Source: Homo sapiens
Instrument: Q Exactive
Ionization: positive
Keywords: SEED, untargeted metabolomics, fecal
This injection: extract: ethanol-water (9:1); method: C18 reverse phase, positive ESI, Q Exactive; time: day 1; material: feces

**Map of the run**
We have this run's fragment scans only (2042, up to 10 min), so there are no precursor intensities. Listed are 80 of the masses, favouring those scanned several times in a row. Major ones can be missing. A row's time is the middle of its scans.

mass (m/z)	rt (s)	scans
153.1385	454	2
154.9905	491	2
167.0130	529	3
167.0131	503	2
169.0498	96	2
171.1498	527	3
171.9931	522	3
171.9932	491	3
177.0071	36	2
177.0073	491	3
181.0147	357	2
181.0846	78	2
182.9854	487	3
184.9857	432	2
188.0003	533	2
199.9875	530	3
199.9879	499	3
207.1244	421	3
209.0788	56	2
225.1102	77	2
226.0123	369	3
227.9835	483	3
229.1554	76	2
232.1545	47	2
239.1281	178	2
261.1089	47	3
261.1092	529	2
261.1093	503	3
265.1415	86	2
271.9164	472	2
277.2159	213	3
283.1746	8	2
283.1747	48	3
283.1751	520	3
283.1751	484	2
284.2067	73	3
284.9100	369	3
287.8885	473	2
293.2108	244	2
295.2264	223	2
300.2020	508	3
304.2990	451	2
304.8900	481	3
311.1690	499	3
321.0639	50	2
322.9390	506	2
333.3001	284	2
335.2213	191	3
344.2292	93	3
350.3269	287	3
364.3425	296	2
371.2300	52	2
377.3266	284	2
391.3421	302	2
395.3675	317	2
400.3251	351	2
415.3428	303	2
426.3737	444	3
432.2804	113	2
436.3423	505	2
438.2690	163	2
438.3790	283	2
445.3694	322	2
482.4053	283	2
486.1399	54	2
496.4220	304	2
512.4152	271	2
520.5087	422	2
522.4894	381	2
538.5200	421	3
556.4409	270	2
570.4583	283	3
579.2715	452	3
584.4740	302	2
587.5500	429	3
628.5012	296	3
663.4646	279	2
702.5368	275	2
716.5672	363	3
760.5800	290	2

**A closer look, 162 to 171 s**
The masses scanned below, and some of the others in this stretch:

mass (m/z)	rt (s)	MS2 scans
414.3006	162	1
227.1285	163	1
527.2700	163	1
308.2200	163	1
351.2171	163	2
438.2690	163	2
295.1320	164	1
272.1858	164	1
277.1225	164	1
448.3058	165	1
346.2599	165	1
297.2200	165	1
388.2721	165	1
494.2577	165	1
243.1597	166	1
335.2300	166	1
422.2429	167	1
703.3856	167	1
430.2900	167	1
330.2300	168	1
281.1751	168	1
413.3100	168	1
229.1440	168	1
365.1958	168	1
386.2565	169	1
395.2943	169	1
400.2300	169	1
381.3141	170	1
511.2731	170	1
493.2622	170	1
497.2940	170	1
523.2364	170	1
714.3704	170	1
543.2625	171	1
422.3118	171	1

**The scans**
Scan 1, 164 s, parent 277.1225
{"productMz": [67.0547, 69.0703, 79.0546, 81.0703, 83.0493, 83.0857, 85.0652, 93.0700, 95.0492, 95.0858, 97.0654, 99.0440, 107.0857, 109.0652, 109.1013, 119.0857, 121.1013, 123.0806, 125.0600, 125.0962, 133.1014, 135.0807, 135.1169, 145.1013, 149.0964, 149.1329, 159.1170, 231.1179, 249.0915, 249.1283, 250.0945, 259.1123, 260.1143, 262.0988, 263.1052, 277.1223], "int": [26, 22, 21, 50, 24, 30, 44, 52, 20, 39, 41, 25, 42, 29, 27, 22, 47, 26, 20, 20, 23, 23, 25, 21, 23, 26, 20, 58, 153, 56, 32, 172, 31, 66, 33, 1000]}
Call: The ion is C19H17O2+. Estimated probability 1.00.
Fragment ions: 277.1223 = C19H17O2+ precursor | 263.1052 = C18H15O2+ (loss of CH2) | 262.0988 = C18H14O2+• | 259.1123 = C19H15O+ (loss of H2O) | 249.1283 = C18H17O+ (loss of CO) | 249.0915 = C17H13O2+ (loss of C2H4) | 231.1179 = C18H15+ (loss of CH2O2) | 145.1013 = C11H13+ | 135.0807 = C9H11O+ | 125.0600 = C7H9O2+ | 123.0806 = C8H11O+ | 119.0857 = C9H11+ | 109.0652 = C7H9O+ | 107.0857 = C8H11+ | 99.0440 = C5H7O2+ | 97.0654 = C6H9O+ | 95.0858 = C7H11+ | 95.0492 = C6H7O+ | 93.0700 = C7H9+ | 85.0652 = C5H9O+ | 83.0493 = C5H7O+ | 81.0703 = C6H9+ | 79.0546 = C6H7+ | 69.0703 = C5H9+ | 67.0547 = C5H7+

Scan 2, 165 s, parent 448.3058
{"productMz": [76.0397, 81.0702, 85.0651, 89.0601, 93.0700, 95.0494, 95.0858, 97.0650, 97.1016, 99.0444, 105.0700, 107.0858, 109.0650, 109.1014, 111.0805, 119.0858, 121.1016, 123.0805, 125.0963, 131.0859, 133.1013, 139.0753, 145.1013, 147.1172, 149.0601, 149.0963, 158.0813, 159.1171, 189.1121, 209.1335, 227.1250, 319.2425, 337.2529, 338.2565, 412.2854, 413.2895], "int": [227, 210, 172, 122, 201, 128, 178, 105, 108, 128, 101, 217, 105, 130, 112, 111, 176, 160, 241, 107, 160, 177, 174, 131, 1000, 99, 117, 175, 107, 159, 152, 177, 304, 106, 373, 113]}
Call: The ion is C26H42NO5+. Estimated probability 0.99. Class: Steroids and steroid derivatives.
Fragment ions: 412.2854 = C26H38NO3+ (loss of 2 H2O) | 337.2529 = C24H33O+ | 319.2425 = C24H31+ | 209.1335 = C16H17+ | 189.1121 = C9H17O4+ | 159.1171 = C12H15+ | 158.0813 = C7H12NO3+ | 149.0963 = C10H13O+ | 149.0601 = C9H9O2+ | 147.1172 = C11H15+ | 145.1013 = C11H13+ | 139.0753 = C8H11O2+ | 133.1013 = C10H13+ | 131.0859 = C10H11+ | 125.0963 = C8H13O+ | 123.0805 = C8H11O+ | 121.1016 = C9H13+ | 119.0858 = C9H11+ | 111.0805 = C7H11O+ | 109.1014 = C8H13+ | 109.0650 = C7H9O+ | 107.0858 = C8H11+ | 105.0700 = C8H9+ | 99.0444 = C5H7O2+ | 97.1016 = C7H13+ | 97.0650 = C6H9O+ | 95.0858 = C7H11+ | 95.0494 = C6H7O+ | 93.0700 = C7H9+ | 85.0651 = C5H9O+ | 81.0702 = C6H9+ | 76.0397 = C2H6NO2+

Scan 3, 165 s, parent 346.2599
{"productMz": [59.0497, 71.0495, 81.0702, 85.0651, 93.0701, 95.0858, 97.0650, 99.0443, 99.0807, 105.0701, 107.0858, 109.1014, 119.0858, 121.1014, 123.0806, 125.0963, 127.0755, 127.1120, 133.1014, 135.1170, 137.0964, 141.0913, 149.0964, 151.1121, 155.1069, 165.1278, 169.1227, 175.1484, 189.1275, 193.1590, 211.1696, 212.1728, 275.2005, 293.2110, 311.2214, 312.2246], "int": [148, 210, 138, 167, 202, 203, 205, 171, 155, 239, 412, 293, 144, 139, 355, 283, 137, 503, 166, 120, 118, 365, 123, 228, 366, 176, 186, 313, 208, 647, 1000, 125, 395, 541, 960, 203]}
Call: C18H36NO5+; most likely C18H32O5 as [M+NH4]+. No structure assigned. Estimated probability 0.92.
Fragment ions: 311.2214 = C18H31O4+ (loss of H2O + NH3) | 293.2110 = C18H29O3+ (loss of 2 H2O + NH3) | 275.2005 = C18H27O2+ | 211.1696 = C13H23O2+ | 189.1275 = C13H17O+ | 175.1484 = C13H19+ | 169.1227 = C10H17O2+ | 165.1278 = C11H17O+ | 155.1069 = C9H15O2+ | 151.1121 = C10H15O+ | 149.0964 = C10H13O+ | 141.0913 = C8H13O2+ | 137.0964 = C9H13O+ | 135.1170 = C10H15+ | 133.1014 = C10H13+ | 127.1120 = C8H15O+ | 127.0755 = C7H11O2+ | 125.0963 = C8H13O+ | 123.0806 = C8H11O+ | 121.1014 = C9H13+ | 119.0858 = C9H11+ | 109.1014 = C8H13+ | 107.0858 = C8H11+ | 105.0701 = C8H9+ | 99.0807 = C6H11O+ | 99.0443 = C5H7O2+ | 97.0650 = C6H9O+ | 95.0858 = C7H11+ | 93.0701 = C7H9+ | 85.0651 = C5H9O+ | 81.0702 = C6H9+ | 71.0495 = C4H7O+ | 59.0497 = C3H7O+

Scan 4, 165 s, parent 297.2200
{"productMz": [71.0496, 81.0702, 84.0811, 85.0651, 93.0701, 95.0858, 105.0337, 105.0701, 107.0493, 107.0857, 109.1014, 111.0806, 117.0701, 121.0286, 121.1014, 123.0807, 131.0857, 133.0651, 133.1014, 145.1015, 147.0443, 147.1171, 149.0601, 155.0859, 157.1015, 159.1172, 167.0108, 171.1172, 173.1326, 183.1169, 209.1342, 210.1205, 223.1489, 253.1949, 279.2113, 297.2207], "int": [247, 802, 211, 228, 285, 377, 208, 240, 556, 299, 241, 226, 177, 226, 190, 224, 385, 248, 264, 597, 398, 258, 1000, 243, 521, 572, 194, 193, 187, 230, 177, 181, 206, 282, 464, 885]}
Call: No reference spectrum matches. No formula scored well. By mass alone: 173.1326 C13H17+, 171.1172 C13H15+, 159.1172 C12H15+, 157.1015 C12H13+, 155.0859 C12H11+, 147.1171 C11H15+, 145.1015 C11H13+, 133.1014 C10H13+, 131.0857 C10H11+, 121.1014 C9H13+, 117.0701 C9H9+, 109.1014 C8H13+, 107.0857 C8H11+, 105.0701 C8H9+, 95.0858 C7H11+, 93.0701 C7H9+, 84.0811 C5H10N+, 81.0702 C6H9+. Often a marker: 84.0811 (lysine or pipecolate immonium); isomers are possible.

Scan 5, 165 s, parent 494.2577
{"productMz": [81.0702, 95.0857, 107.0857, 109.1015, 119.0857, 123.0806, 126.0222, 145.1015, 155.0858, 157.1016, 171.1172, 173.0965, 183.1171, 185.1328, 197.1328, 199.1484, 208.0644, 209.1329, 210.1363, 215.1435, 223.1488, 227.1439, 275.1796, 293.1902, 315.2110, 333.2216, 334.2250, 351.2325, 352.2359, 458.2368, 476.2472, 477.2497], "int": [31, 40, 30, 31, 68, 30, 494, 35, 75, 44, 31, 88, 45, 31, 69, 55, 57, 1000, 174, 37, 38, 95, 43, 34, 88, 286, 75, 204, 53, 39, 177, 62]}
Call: Level 3: related to the [M+H]+ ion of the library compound, CC(CCC(=O)NCCS(=O)(=O)O)C1CCC2C3C=CC4CC(=O)CCC4(C)C3CC(O)C12C, with -H2 (-2.0157 Da). That gives C26H39NO6S ([M+H]+). Most simply two fewer hydrogens (one more ring or double bond), position undetermined. Treat the relationship as a lead only.
Fragment ions: 476.2472 = C26H38NO5S+ (loss of H2O) | 458.2368 = C26H36NO4S+ (loss of 2 H2O) | 351.2325 = C24H31O2+ | 333.2216 = C24H29O+ | 315.2110 = C24H27+ | 227.1439 = C16H19O+ | 223.1488 = C17H19+ | 215.1435 = C15H19O+ | 209.1329 = C16H17+ | 208.0644 = C7H14NO4S+ | 199.1484 = C15H19+ | 197.1328 = C15H17+ | 185.1328 = C14H17+ | 183.1171 = C14H15+ | 173.0965 = C12H13O+ | 171.1172 = C13H15+ | 157.1016 = C12H13+ | 155.0858 = C12H11+ | 145.1015 = C11H13+ | 126.0222 = C2H8NO3S+ | 123.0806 = C8H11O+ | 119.0857 = C9H11+ | 109.1015 = C8H13+ | 107.0857 = C8H11+ | 95.0857 = C7H11+ | 81.0702 = C6H9+

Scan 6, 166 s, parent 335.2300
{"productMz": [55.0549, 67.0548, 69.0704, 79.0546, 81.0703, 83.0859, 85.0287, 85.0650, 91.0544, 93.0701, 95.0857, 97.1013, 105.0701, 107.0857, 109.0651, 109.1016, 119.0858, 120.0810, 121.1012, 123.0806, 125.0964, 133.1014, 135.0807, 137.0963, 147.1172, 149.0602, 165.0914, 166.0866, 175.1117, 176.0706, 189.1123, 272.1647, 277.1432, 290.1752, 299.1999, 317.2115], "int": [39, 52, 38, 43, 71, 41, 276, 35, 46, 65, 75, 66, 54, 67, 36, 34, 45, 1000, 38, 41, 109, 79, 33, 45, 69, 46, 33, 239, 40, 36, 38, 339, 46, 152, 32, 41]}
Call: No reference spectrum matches. No formula scored well. By mass alone: 133.1014 C10H13+, 120.0810 C8H10N+, 107.0857 C8H11+, 105.0701 C8H9+, 97.1013 C7H13+, 95.0857 C7H11+, 93.0701 C7H9+, 85.0287 C4H5O2+, 81.0703 C6H9+, 67.0548 C5H7+. Often a marker: 120.0810 (phenylalanine immonium); isomers are possible.

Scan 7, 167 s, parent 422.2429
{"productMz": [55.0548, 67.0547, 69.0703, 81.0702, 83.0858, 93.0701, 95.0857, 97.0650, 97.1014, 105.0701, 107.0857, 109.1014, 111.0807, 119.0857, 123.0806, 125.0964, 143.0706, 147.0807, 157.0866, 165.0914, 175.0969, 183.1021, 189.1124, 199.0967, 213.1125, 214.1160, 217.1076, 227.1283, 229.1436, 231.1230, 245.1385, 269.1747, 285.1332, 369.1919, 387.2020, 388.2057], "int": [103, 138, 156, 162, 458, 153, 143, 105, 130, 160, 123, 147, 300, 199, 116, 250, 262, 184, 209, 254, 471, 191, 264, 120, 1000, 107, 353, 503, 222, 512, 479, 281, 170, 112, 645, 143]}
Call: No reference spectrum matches. No formula scored well. By mass alone: 157.0866 C8H13O3+, 119.0857 C9H11+, 109.1014 C8H13+, 107.0857 C8H11+, 105.0701 C8H9+, 97.1014 C7H13+, 95.0857 C7H11+, 93.0701 C7H9+, 83.0858 C6H11+, 81.0702 C6H9+, 69.0703 C5H9+, 67.0547 C5H7+, 55.0548 C4H7+.

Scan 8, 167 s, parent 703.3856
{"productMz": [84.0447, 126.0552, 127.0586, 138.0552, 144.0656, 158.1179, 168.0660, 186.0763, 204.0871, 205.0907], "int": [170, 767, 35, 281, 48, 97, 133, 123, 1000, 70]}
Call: Tentatively CC(=O)NC1C(OC2CCC3(C)C(C2)CC(O)C2C3CCC3(C)C(C(C)CCC(=O)NCCS(=O)(=O)O)CCC23)OC(CO)C(O)C1O or a related isomer (C34H58N2O11S, [M+H]+). Estimated probability 0.52. Class: Steroids and steroid derivatives.
Possible structures for C34H58N2O11S [M+H]+ (probability): CC(=O)NC1C(OC2CCC3(C)C(C2)CC(O)C2C3CCC3(C)C(C(C)CCC(=O)NCCS(=O)(=O)O)CCC23)OC(CO)C(O)C1O (36%) | CC(=O)NC1C(OC2CCC3(C)C(CCC4C3CC(O)C3(C)C(C(C)CCC(=O)NCCS(=O)(=O)O)CCC43)C2)OC(CO)C(O)C1O (10%) | CC(=O)NC1C(OC2CC3CC(O)CCC3(C)C3CCC4(C)C(C(C)CCC(=O)NCCS(=O)(=O)O)CCC4C23)OC(CO)C(O)C1O (in silico) (5%) | not listed (49%)
Fragment ions: 204.0871 = C8H14NO5+ | 186.0763 = C8H12NO4+ | 168.0660 = C8H10NO3+ | 158.1179 = C8H16NO2+ | 144.0656 = C6H10NO3+ | 138.0552 = C7H8NO2+ | 126.0552 = C6H8NO2+ | 84.0447 = C4H6NO+

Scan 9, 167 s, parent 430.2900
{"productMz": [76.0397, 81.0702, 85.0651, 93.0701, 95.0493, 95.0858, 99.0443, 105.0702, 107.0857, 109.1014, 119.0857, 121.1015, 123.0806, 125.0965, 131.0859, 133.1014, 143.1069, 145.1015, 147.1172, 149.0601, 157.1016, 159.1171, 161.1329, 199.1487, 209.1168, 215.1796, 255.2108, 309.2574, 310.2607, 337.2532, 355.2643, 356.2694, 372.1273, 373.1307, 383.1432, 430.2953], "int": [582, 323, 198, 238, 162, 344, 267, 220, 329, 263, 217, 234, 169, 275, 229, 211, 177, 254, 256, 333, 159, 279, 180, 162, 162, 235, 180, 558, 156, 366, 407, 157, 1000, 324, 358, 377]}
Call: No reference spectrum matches. No formula scored well. By mass alone: 161.1329 C12H17+, 159.1171 C12H15+, 157.1016 C12H13+, 147.1172 C11H15+, 145.1015 C11H13+, 133.1014 C10H13+, 131.0859 C10H11+, 121.1015 C9H13+, 119.0857 C9H11+, 109.1014 C8H13+, 107.0857 C8H11+, 105.0702 C8H9+, 95.0858 C7H11+, 93.0701 C7H9+, 81.0702 C6H9+, 76.0397 C2H6NO2+.

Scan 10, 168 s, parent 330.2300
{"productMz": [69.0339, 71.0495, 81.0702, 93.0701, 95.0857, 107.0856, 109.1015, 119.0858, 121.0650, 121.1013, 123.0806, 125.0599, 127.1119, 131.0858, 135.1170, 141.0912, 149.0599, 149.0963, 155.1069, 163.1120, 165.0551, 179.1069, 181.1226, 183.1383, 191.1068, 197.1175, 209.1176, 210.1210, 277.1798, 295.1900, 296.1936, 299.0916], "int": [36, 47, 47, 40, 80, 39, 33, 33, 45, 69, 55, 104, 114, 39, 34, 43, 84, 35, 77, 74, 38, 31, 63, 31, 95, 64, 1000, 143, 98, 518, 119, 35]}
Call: C17H32NO5+; most likely C17H28O5 as [M+NH4]+. No structure assigned. Some main peaks are unassigned, so the spectrum may be mixed.

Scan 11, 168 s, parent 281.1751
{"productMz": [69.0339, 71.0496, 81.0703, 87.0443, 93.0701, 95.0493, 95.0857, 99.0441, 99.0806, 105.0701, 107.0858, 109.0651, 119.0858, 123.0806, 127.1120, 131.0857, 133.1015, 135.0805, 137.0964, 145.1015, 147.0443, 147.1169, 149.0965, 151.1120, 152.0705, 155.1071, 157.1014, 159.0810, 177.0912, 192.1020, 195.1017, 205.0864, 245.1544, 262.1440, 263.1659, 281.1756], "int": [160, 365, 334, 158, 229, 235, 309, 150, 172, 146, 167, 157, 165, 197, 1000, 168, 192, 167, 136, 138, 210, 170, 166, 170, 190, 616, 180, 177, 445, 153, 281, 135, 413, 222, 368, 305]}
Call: The ion is C16H25O4+. Estimated probability 0.99.
Fragment ions: 281.1756 = C16H25O4+ precursor | 263.1659 = C16H23O3+ (loss of H2O) | 245.1544 = C16H21O2+ (loss of 2 H2O) | 195.1017 = C11H15O3+ (loss of C5H10O) | 177.0912 = C11H13O2+ | 155.1071 = C9H15O2+ | 151.1120 = C10H15O+ | 149.0965 = C10H13O+ | 147.1169 = C11H15+ | 147.0443 = C9H7O2+ | 145.1015 = C11H13+ | 137.0964 = C9H13O+ | 135.0805 = C9H11O+ | 133.1015 = C10H13+ | 131.0857 = C10H11+ | 127.1120 = C8H15O+ | 123.0806 = C8H11O+ | 119.0858 = C9H11+ | 109.0651 = C7H9O+ | 107.0858 = C8H11+ | 105.0701 = C8H9+ | 99.0806 = C6H11O+ | 99.0441 = C5H7O2+ | 95.0857 = C7H11+ | 95.0493 = C6H7O+ | 93.0701 = C7H9+ | 87.0443 = C4H7O2+ | 81.0703 = C6H9+ | 71.0496 = C4H7O+ | 69.0339 = C4H5O+

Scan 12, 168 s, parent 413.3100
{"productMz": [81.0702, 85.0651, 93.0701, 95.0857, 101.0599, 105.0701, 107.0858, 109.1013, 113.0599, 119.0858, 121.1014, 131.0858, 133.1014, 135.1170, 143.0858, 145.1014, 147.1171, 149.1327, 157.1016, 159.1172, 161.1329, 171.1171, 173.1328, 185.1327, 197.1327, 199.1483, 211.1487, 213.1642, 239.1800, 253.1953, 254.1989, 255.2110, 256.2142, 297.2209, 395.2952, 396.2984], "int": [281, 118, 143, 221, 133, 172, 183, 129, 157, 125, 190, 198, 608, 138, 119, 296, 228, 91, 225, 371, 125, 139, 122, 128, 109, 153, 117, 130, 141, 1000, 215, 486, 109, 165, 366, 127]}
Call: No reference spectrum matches. No formula scored well. By mass alone: 173.1328 C13H17+, 171.1171 C13H15+, 161.1329 C12H17+, 159.1172 C12H15+, 157.1016 C12H13+, 149.1327 C11H17+, 147.1171 C11H15+, 145.1014 C11H13+, 143.0858 C11H11+, 135.1170 C10H15+, 133.1014 C10H13+, 131.0858 C10H11+, 121.1014 C9H13+, 119.0858 C9H11+, 109.1013 C8H13+, 107.0858 C8H11+, 105.0701 C8H9+, 95.0857 C7H11+, 93.0701 C7H9+, 81.0702 C6H9+.

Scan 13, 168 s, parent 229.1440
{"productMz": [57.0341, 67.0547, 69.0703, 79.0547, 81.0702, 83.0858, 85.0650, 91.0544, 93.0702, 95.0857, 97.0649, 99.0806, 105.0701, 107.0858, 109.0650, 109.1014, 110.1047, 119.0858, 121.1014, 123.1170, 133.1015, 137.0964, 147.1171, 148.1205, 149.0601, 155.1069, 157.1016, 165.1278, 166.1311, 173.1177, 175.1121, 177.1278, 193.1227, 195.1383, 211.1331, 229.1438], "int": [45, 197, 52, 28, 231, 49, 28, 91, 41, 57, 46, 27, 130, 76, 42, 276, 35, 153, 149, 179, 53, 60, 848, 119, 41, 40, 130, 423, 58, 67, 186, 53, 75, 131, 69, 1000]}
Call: [M+H]+ of C12H20O4. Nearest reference: FA 12:2;O2; the fit is partial. The places of the oxygens and of any double bond are not determined. (fatty acid).
Fragment ions: 229.1438 = C12H21O4+ precursor | 193.1227 = C12H17O2+ (loss of 2 H2O) | 175.1121 = C12H15O+ (loss of 3 H2O) | 165.1278 = C11H17O+ (loss of CH2O2 + H2O) | 157.1016 = C12H13+ | 147.1171 = C11H15+ | 133.1015 = C10H13+ | 123.1170 = C9H15+ | 121.1014 = C9H13+ | 119.0858 = C9H11+ | 109.1014 = C8H13+ | 109.0650 = C7H9O+ | 107.0858 = C8H11+ | 105.0701 = C8H9+ | 99.0806 = C6H11O+ | 97.0649 = C6H9O+ | 95.0857 = C7H11+ | 93.0702 = C7H9+ | 91.0544 = C7H7+ | 85.0650 = C5H9O+ | 83.0858 = C6H11+ | 81.0702 = C6H9+ | 79.0547 = C6H7+ | 69.0703 = C5H9+ | 67.0547 = C5H7+ | 57.0341 = C3H5O+

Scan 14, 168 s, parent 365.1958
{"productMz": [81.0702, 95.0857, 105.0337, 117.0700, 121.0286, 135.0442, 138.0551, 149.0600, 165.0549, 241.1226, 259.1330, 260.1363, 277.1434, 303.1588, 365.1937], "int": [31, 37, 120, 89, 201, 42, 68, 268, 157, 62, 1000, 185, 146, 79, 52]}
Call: Tentative composition C20H29O6+. A better scan would help confirm this. Estimated probability 0.76.
Fragment ions: 365.1937 = C20H29O6+ precursor | 303.1588 = C18H23O4+ (loss of C2H6O2) | 277.1434 = C16H21O4+ (loss of C4H8O2) | 259.1330 = C16H19O3+ | 165.0549 = C9H9O3+ | 149.0600 = C9H9O2+ | 135.0442 = C8H7O2+ | 121.0286 = C7H5O2+ | 117.0700 = C9H9+ | 105.0337 = C7H5O+

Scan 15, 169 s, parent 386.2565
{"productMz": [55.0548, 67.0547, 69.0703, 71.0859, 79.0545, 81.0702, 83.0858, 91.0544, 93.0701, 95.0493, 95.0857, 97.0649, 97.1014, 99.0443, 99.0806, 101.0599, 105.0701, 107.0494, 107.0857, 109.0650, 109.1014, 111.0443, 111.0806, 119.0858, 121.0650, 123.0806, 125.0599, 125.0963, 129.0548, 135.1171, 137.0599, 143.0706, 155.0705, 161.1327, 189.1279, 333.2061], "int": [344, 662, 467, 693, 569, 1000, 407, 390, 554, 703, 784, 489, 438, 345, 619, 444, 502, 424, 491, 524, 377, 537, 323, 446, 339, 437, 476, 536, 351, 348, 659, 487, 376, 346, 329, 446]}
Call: C20H36NO6+; most likely C20H32O6 as [M+NH4]+. No structure assigned. Estimated probability 0.79.
Fragment ions: 333.2061 = C20H29O4+ (loss of 2 H2O + NH3) | 189.1279 = C13H17O+ | 161.1327 = C12H17+ | 155.0705 = C8H11O3+ | 143.0706 = C7H11O3+ | 137.0599 = C8H9O2+ | 135.1171 = C10H15+ | 129.0548 = C6H9O3+ | 125.0963 = C8H13O+ | 125.0599 = C7H9O2+ | 123.0806 = C8H11O+ | 121.0650 = C8H9O+ | 119.0858 = C9H11+ | 111.0806 = C7H11O+ | 111.0443 = C6H7O2+ | 109.1014 = C8H13+ | 109.0650 = C7H9O+ | 107.0857 = C8H11+ | 107.0494 = C7H7O+ | 105.0701 = C8H9+ | 101.0599 = C5H9O2+ | 99.0806 = C6H11O+ | 99.0443 = C5H7O2+ | 97.1014 = C7H13+ | 97.0649 = C6H9O+ | 95.0857 = C7H11+ | 95.0493 = C6H7O+ | 93.0701 = C7H9+ | 91.0544 = C7H7+ | 83.0858 = C6H11+ | 81.0702 = C6H9+ | 79.0545 = C6H7+ | 71.0859 = C5H11+ | 69.0703 = C5H9+ | 67.0547 = C5H7+ | 55.0548 = C4H7+

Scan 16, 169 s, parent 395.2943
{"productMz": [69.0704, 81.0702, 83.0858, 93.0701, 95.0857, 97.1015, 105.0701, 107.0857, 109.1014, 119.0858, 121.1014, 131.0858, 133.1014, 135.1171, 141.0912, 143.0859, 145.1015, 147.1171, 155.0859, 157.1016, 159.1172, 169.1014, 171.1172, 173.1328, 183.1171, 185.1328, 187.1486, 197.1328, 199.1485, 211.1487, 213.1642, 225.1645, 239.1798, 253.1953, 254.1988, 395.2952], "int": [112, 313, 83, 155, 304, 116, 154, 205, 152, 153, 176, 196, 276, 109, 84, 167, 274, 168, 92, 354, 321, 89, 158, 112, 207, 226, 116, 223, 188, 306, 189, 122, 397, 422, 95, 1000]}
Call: The ion is C27H39O2+. Estimated probability 0.99.
Fragment ions: 395.2952 = C27H39O2+ precursor | 253.1953 = C19H25+ | 239.1798 = C18H23+ | 225.1645 = C17H21+ | 213.1642 = C16H21+ | 211.1487 = C16H19+ | 199.1485 = C15H19+ | 197.1328 = C15H17+ | 187.1486 = C14H19+ | 185.1328 = C14H17+ | 183.1171 = C14H15+ | 173.1328 = C13H17+ | 171.1172 = C13H15+ | 169.1014 = C13H13+ | 159.1172 = C12H15+ | 157.1016 = C12H13+ | 155.0859 = C12H11+ | 147.1171 = C11H15+ | 145.1015 = C11H13+ | 143.0859 = C11H11+ | 141.0912 = C8H13O2+ | 135.1171 = C10H15+ | 133.1014 = C10H13+ | 131.0858 = C10H11+ | 121.1014 = C9H13+ | 119.0858 = C9H11+ | 109.1014 = C8H13+ | 107.0857 = C8H11+ | 105.0701 = C8H9+ | 97.1015 = C7H13+ | 95.0857 = C7H11+ | 93.0701 = C7H9+ | 83.0858 = C6H11+ | 81.0702 = C6H9+ | 69.0704 = C5H9+

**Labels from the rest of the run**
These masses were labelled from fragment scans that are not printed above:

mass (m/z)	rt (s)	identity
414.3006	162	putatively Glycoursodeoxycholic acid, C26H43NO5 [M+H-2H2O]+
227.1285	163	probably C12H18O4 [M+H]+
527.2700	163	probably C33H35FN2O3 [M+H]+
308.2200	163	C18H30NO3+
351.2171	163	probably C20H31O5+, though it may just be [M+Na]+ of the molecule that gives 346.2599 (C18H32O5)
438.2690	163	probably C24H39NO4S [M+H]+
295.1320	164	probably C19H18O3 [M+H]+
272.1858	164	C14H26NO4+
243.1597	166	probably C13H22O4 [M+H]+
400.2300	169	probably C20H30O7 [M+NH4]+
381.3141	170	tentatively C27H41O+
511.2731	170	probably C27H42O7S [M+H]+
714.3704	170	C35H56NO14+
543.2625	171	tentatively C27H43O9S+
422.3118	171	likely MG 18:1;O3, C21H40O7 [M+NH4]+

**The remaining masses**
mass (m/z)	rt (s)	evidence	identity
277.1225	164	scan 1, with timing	probably [M+H-H2O]+ of the molecule that gives 295.1320 (C19H18O3)
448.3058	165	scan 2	C26H42NO5+
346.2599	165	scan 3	probably C18H32O5 [M+NH4]+
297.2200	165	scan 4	no label
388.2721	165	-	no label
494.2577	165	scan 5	probably C26H39NO6S [M+H]+
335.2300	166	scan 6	no label
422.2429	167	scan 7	no label
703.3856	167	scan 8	tentatively CC(=O)NC1C(OC2CCC3(C)C(C2)CC(O)C2C3CCC3(C)C(C(C)CCC(=O)NCCS(=O)(=O)O)CCC23)OC(CO)C(O)C1O or an isomer, C34H58N2O11S [M+H]+
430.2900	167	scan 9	no label
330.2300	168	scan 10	probably C17H28O5 [M+NH4]+ (the spectrum may be mixed)
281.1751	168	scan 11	C16H25O4+
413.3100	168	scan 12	no label
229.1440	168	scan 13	tentatively FA 12:2;O2 or an isomer, C12H20O4 [M+H]+
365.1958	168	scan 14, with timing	probably [M+H-H2O]+ of the molecule that gives 400.2300 (C20H30O7)
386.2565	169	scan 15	probably C20H32O6 [M+NH4]+
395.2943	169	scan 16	C27H39O2+
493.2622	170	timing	probably [M+H-H2O]+ of the molecule that gives 511.2731 (C27H42O7S)
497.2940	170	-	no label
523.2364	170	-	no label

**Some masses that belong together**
- At 164 s, 2 masses probably come from one molecule, C19H18O3: 295.1320 [M+H]+ and 277.1225 [M+H-H2O]+.
- At 169 s, 2 masses probably come from one molecule, C20H30O7: 400.2300 [M+NH4]+ and 365.1958 [M+H-H2O]+.
- At 170 s, 2 masses probably come from one molecule, C27H42O7S: 511.2731 [M+H]+ and 493.2622 [M+H-H2O]+.